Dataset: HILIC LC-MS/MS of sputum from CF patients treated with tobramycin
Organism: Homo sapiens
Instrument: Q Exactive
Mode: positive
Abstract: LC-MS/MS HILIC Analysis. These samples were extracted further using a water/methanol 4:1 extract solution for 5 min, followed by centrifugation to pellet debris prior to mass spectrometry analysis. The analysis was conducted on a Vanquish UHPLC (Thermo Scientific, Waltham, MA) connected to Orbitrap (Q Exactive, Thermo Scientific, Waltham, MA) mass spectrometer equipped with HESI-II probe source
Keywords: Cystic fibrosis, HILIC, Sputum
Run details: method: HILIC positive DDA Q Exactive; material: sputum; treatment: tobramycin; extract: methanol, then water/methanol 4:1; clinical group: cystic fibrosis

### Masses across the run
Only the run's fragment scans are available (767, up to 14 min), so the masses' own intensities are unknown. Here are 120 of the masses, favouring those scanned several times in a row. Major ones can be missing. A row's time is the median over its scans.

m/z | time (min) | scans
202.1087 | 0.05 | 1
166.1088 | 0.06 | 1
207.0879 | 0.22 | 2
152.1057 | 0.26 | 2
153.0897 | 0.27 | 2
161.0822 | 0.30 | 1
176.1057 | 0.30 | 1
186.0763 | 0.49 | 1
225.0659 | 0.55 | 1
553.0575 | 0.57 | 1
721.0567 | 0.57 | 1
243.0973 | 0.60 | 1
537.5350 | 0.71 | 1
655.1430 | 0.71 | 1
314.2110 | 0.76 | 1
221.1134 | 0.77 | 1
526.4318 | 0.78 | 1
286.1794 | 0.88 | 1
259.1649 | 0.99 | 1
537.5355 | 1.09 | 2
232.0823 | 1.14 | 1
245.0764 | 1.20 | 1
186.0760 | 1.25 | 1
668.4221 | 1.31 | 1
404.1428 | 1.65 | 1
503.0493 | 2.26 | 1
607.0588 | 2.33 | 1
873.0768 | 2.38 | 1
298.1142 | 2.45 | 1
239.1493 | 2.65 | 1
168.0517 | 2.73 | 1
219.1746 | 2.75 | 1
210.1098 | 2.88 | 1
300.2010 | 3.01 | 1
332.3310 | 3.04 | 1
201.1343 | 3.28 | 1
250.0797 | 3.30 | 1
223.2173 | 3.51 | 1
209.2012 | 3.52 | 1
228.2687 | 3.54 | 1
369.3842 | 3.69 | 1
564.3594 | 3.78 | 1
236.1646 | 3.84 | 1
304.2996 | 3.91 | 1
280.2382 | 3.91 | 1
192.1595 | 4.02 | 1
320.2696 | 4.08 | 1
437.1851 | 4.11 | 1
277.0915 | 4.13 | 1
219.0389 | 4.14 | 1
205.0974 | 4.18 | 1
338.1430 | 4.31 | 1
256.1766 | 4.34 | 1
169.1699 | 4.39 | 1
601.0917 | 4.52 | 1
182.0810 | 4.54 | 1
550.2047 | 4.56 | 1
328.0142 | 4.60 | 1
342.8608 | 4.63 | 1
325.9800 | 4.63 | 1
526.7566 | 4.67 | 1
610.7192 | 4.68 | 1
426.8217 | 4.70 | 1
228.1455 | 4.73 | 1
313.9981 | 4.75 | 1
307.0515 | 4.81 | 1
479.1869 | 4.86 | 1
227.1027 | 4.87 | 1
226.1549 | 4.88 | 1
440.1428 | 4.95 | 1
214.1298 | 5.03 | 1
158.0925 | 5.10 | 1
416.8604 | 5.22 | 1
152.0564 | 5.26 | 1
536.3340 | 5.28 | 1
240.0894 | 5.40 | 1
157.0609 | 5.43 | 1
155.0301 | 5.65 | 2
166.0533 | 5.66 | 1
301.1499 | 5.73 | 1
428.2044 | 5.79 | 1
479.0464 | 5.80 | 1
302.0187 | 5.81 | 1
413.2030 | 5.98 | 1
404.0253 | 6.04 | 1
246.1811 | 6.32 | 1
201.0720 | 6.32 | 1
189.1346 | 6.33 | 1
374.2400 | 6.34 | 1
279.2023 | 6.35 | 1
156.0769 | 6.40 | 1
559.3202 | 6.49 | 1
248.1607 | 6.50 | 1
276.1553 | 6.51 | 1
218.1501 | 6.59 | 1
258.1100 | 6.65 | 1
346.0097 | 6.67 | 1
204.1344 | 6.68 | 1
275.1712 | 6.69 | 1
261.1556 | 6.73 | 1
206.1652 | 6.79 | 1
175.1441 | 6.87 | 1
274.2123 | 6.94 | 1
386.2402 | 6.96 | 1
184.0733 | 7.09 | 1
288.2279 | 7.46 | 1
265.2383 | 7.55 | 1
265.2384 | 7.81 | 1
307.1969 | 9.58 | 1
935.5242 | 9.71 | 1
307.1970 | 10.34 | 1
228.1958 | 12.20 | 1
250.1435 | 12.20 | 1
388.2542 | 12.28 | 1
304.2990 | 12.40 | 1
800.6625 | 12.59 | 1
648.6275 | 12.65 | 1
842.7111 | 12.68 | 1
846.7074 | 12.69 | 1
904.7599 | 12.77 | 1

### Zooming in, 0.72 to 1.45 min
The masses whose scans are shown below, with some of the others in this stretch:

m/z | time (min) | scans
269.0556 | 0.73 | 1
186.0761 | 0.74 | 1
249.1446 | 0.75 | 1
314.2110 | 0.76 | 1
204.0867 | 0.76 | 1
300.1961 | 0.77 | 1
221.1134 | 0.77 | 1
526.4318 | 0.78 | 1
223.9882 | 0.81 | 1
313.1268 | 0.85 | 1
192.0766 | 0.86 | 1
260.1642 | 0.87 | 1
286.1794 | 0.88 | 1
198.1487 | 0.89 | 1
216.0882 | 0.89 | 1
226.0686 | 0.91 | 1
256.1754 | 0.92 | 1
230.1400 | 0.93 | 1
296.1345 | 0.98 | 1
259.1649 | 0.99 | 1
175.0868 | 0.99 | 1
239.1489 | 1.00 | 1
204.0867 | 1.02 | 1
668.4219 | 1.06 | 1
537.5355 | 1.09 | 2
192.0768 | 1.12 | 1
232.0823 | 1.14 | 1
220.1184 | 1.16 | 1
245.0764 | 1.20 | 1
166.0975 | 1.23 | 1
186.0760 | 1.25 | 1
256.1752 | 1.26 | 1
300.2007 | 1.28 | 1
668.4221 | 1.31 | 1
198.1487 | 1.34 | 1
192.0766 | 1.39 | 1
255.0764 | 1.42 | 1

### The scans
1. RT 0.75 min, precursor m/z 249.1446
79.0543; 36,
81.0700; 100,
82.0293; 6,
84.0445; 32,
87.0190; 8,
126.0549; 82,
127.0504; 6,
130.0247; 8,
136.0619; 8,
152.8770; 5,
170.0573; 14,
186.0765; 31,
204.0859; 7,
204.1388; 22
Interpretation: Ranked ion formulas (unconfirmed): C10H21N2O5+, score 0.80. If C10H21N2O5+: fragments: 204.0859 C8H14NO5+, 186.0765 C8H12NO4+, 127.0504 C5H7N2O2+, 126.0549 C6H8NO2+, 87.0190 C2H3N2O2+, 84.0445 C4H6NO+, 82.0293 C4H4NO+, 81.0700 C6H9+, 79.0543 C6H7+. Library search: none.

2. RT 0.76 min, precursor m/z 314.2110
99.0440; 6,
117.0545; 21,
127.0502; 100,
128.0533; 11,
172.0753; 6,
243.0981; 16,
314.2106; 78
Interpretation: Low-mass fragments fit 99.0440 C5H7O2+. No confident formula. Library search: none.

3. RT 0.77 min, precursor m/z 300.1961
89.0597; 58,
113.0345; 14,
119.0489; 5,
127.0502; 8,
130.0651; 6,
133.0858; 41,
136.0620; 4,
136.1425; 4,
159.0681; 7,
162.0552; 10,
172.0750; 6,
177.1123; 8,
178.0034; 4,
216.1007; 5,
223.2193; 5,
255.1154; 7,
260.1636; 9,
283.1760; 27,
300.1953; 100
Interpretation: Low-mass fragments fit 130.0651 C9H8N+, 89.0597 C4H9O2+. Possible markers: 89.0597 (polyethylene glycol unit). No confident formula. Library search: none.

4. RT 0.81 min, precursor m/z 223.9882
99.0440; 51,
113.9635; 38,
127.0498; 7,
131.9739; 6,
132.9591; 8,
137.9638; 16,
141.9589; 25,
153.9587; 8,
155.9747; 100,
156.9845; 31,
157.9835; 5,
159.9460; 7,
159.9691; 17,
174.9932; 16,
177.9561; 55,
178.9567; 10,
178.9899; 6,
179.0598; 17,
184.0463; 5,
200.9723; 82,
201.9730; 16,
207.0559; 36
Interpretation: Likely inorganic or metal-containing ion.

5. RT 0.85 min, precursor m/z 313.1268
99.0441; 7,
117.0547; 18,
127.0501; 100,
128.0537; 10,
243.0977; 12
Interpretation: Low-mass fragments fit 127.0501 C5H7N2O2+, 117.0547 C5H9O3+, 99.0441 C5H7O2+. No confident formula. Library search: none.

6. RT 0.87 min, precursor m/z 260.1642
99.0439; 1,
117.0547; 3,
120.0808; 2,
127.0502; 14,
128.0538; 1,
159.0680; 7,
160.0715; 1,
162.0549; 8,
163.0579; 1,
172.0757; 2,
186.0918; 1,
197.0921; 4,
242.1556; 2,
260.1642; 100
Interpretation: Low-mass fragments fit 120.0808 C8H10N+. No confident formula. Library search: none.

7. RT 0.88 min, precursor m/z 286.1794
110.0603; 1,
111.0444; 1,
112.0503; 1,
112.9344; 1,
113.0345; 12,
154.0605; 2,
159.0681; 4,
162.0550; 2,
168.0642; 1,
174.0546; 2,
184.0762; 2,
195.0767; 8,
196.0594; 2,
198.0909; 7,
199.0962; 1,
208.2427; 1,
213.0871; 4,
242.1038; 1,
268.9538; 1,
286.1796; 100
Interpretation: Low-mass fragments fit 111.0444 C6H7O2+, 110.0603 C6H8NO+. No confident formula. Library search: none.

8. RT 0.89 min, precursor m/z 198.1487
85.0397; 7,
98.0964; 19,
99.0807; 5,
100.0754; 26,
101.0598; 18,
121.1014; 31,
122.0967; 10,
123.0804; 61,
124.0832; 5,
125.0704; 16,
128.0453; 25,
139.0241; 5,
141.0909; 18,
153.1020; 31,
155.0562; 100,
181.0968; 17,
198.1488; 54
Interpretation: Best ion formula, uncertain: C11H20NO2+.

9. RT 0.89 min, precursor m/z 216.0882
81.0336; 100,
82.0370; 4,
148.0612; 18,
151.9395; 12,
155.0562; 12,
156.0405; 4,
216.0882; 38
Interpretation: Likely kinetin, c1coc(CNc2[nH]cnc3ncnc2-3)c1 or a close isomer (C10H9N5O, [M+H]+). Likely class: Imidazopyrimidines.
Peak assignments: 216.0882: C10H10N5O+ (precursor) | 148.0612: C6H6N5+ loss of C4H4O | 81.0336: C5H5O+ loss of C5H5N5
Structure candidates for C10H9N5O [M+H]+, most likely first: kinetin, c1coc(CNc2[nH]cnc3ncnc2-3)c1 (36%) | N-(furan-2-ylmethyl)-1H-pyrazolo[5,4-d]pyrimidin-4-amine, c1coc(CN=c2ncnc3[nH][nH]cc2-3)c1 (4%) | 3-(furan-2-ylmethyl)-7H-purin-6-imine, N=c1ncn(Cc2ccco2)c2nc[nH]c12 (4%) | other (56%)

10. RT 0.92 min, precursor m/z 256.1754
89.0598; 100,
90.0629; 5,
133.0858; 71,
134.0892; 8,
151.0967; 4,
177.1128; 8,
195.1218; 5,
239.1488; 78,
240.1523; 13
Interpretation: Tentatively pentaethylene glycol, OCCOCCOCCOCCOCCO (C10H22O6, [M+NH4]+). Likely class: Organooxygen compounds.
Peak assignments: 239.1488: C10H23O6+ loss of NH3 | 195.1218: C8H19O5+ loss of C2H7NO | 177.1128: C8H17O4+ | 151.0967: C6H15O4+ loss of C4H11NO2 | 133.0858: C6H13O3+ | 89.0598: C4H9O2+
Structure candidates for C10H22O6 [M+NH4]+, most likely first: pentaethylene glycol, OCCOCCOCCOCCOCCO (52%) | other (48%)

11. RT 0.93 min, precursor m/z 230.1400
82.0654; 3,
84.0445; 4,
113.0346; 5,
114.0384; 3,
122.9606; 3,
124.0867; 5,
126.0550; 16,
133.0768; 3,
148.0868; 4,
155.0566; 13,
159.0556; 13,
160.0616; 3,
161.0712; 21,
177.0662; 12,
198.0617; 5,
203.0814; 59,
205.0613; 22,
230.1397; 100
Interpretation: Best ion formula, uncertain: C12H16N5+. This scan alone may not settle the call.

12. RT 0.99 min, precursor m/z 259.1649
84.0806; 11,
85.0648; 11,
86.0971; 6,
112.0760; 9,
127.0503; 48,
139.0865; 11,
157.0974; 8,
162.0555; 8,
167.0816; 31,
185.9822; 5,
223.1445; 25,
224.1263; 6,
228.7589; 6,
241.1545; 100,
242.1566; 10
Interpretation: Ion formula C12H23N2O4+; adduct and structure open.
Peak assignments: 241.1545: C12H21N2O3+ loss of H2O | 223.1445: C12H19N2O2+ loss of 2 H2O | 157.0974: C7H13N2O2+ loss of C5H10O2 | 139.0865: C7H11N2O+ loss of C5H12O3 | 127.0503: C5H7N2O2+ loss of C7H16O2 | 112.0760: C6H10NO+ loss of C6H13NO3 | 86.0971: C5H12N+ loss of C7H11NO4 | 85.0648: C5H9O+ loss of C7H14N2O3 | 84.0806: C5H10N+ loss of C7H13NO4

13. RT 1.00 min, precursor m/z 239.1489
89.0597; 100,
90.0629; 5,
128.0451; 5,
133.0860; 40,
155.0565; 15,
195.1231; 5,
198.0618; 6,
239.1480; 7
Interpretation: Elutes with scan 10, and the two masses fit one molecule, C10H22O6, as [M+NH4]+ there and [M+H]+ here. Likely pentaethylene glycol, OCCOCCOCCOCCOCCO or a close isomer (C10H22O6, [M+H]+). Likely class: Organooxygen compounds.
Peak assignments: 239.1480: C10H23O6+ (precursor) | 195.1231: C8H19O5+ loss of C2H4O | 133.0860: C6H13O3+ loss of C4H10O3 | 89.0597: C4H9O2+ loss of C6H14O4
Structure candidates for C10H22O6 [M+H]+, most likely first: pentaethylene glycol, OCCOCCOCCOCCOCCO (44%) | other (56%)

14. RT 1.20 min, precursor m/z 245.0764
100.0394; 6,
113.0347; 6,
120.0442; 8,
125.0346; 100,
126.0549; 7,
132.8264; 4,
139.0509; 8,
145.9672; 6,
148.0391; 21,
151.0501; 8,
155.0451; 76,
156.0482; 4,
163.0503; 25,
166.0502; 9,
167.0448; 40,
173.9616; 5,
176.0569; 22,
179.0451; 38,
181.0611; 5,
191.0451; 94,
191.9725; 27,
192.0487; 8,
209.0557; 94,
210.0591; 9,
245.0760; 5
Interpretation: [M+H]+, C9H12N2O6, OCC1OC(c2cnc(O)nc2O)C(O)C1O, Pseudouridine [level 2] Isomers are not excluded. Class: Nucleoside and nucleotide analogues.
Peak assignments: 245.0760: C9H13N2O6+ (precursor) | 209.0557: C9H9N2O4+ loss of 2 H2O | 191.0451: C9H7N2O3+ loss of 3 H2O | 181.0611: C8H9N2O3+ loss of CH2O2 + H2O | 179.0451: C8H7N2O3+ | 167.0448: C7H7N2O3+ loss of C2H6O3 | 166.0502: C8H8NO3+ loss of CH5NO3 | 163.0503: C8H7N2O2+ | 155.0451: C6H7N2O3+ loss of C3H6O3 | 151.0501: C7H7N2O2+ loss of C2H6O4 | 148.0391: C8H6NO2+ | 139.0509: C6H7N2O2+ loss of C3H6O4 | 125.0346: C5H5N2O2+ loss of C4H8O4 | 120.0442: C7H6NO+ loss of C2H7NO5 | 100.0394: C4H6NO2+ loss of C5H7NO4

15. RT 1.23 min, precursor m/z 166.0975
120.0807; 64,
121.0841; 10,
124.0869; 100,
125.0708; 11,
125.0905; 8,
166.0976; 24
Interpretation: C8H12N3O+; most likely C8H11N3O as [M+H]+. No structure assigned. Likely class: Organonitrogen compounds.
Peak assignments: 166.0976: C8H12N3O+ (precursor) | 125.0708: C6H9N2O+ loss of C2H3N | 124.0869: C6H10N3+ loss of C2H2O
Structure candidates for C8H11N3O [M+H]+, most likely first: N-(2,5-dimethylpyrimidin-4-yl)acetamide, CC(=O)Nc1nc(C)ncc1C (in silico) (8%) | N-(4,6-dimethylpyrimidin-2-yl)acetamide, CC(=O)Nc1nc(C)cc(C)n1 (3%) | other (89%)

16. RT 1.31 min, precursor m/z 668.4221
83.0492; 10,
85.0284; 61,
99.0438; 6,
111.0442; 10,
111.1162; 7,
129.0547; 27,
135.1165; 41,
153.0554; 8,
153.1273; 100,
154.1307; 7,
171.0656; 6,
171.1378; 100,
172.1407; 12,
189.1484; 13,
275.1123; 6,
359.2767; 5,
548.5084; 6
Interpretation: C32H62NO13+; most likely C32H58O13 as [M+NH4]+. No structure assigned.
Peak assignments: 275.1123: C12H19O7+ | 189.1484: C10H21O3+ | 171.1378: C10H19O2+ | 171.0656: C8H11O4+ | 153.1273: C10H17O+ | 153.0554: C8H9O3+ | 135.1165: C10H15+ | 129.0547: C6H9O3+ | 111.1162: C8H15+ | 111.0442: C6H7O2+ | 99.0438: C5H7O2+ | 85.0284: C4H5O2+ | 83.0492: C5H7O+
Structure candidates for C32H58O13 [M+NH4]+, most likely first: Rha-Rha-C10-C10, CCCCCCCC(CC(=O)O)OC(=O)CC(CCCCCCC)OC1OC(C)C(O)C(O)C1OC1OC(C)C(O)C(O)C1O (44%) | CCCCCCCC(CC(=O)O)OC(=O)CC(CCCCCCC)OC1OC(C)C(O)C(OC2OC(C)C(O)C(O)C2O)C1O (15%) | other (41%)

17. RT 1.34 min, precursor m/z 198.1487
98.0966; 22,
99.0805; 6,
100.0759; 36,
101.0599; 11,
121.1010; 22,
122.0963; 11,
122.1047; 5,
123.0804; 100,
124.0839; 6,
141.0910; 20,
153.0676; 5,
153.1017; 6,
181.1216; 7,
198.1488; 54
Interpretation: Ion formula C11H20NO2+; adduct and structure open.
Peak assignments: 198.1488: C11H20NO2+ (precursor) | 181.1216: C11H17O2+ loss of NH3 | 141.0910: C8H13O2+ loss of C3H7N | 123.0804: C8H11O+ loss of C3H9NO | 122.0963: C8H12N+ loss of C3H8O2 | 121.1010: C9H13+ loss of C2H7NO2 | 101.0599: C5H9O2+ loss of C6H11N | 100.0759: C5H10NO+ loss of C6H10O | 99.0805: C6H11O+ loss of C5H9NO | 98.0966: C6H12N+ loss of C5H8O2

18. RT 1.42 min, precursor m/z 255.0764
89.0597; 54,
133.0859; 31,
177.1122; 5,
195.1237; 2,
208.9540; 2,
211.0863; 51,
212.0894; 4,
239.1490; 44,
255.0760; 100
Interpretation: Precursor loses CO2 to 211.0863. Low-mass fragments fit 89.0597 C4H9O2+. Possible markers: 89.0597 (polyethylene glycol unit). No confident formula. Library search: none.

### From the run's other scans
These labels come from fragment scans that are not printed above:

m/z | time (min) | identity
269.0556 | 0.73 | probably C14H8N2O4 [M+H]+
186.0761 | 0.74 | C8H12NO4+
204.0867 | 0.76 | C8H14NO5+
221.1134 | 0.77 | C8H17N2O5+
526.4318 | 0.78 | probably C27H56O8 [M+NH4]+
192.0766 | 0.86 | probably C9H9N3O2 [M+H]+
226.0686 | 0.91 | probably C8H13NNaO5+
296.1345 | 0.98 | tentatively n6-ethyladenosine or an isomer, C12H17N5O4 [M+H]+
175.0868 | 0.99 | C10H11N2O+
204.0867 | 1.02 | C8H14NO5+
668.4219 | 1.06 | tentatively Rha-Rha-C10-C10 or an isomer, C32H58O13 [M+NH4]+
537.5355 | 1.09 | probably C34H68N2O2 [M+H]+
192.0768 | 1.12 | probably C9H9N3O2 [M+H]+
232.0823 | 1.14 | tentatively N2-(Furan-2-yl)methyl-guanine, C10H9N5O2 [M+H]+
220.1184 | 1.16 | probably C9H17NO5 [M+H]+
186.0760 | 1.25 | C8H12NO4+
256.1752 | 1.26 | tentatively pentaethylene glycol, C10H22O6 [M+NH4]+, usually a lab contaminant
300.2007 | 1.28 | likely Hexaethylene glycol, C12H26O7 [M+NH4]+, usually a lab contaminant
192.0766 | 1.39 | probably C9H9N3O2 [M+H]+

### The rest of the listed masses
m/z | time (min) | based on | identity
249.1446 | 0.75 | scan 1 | no label
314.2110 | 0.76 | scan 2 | no label
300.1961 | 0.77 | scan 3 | no label
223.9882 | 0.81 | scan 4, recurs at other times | probably an inorganic or metal-containing ion (perhaps background, or a peak's tail)
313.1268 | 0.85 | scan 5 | no label
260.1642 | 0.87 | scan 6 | no label
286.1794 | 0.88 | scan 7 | no label
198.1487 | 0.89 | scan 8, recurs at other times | tentatively C11H20NO2+ (perhaps background, or a peak's tail)
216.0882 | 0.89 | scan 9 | likely kinetin or an isomer, C10H9N5O [M+H]+
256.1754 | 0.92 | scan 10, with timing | probably [M+NH4]+ of the molecule that gives 239.1489 (likely pentaethylene glycol or an isomer), usually a lab contaminant
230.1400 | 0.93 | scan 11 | tentatively C12H16N5+
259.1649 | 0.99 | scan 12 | C12H23N2O4+
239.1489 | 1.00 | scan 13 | likely pentaethylene glycol or an isomer, C10H22O6 [M+H]+, usually a lab contaminant
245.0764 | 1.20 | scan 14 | putatively Pseudouridine, C9H12N2O6 [M+H]+
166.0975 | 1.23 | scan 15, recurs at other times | probably C8H11N3O [M+H]+ (perhaps background, or a peak's tail)
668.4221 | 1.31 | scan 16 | probably C32H58O13 [M+NH4]+
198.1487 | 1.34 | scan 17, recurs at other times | C11H20NO2+ (perhaps background, or a peak's tail)
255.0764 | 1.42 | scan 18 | no label

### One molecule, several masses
- At 1.00 min, 2 masses probably come from one molecule, likely pentaethylene glycol or an isomer (C10H22O6), usually a lab contaminant: 239.1489 [M+H]+ and 256.1754 [M+NH4]+.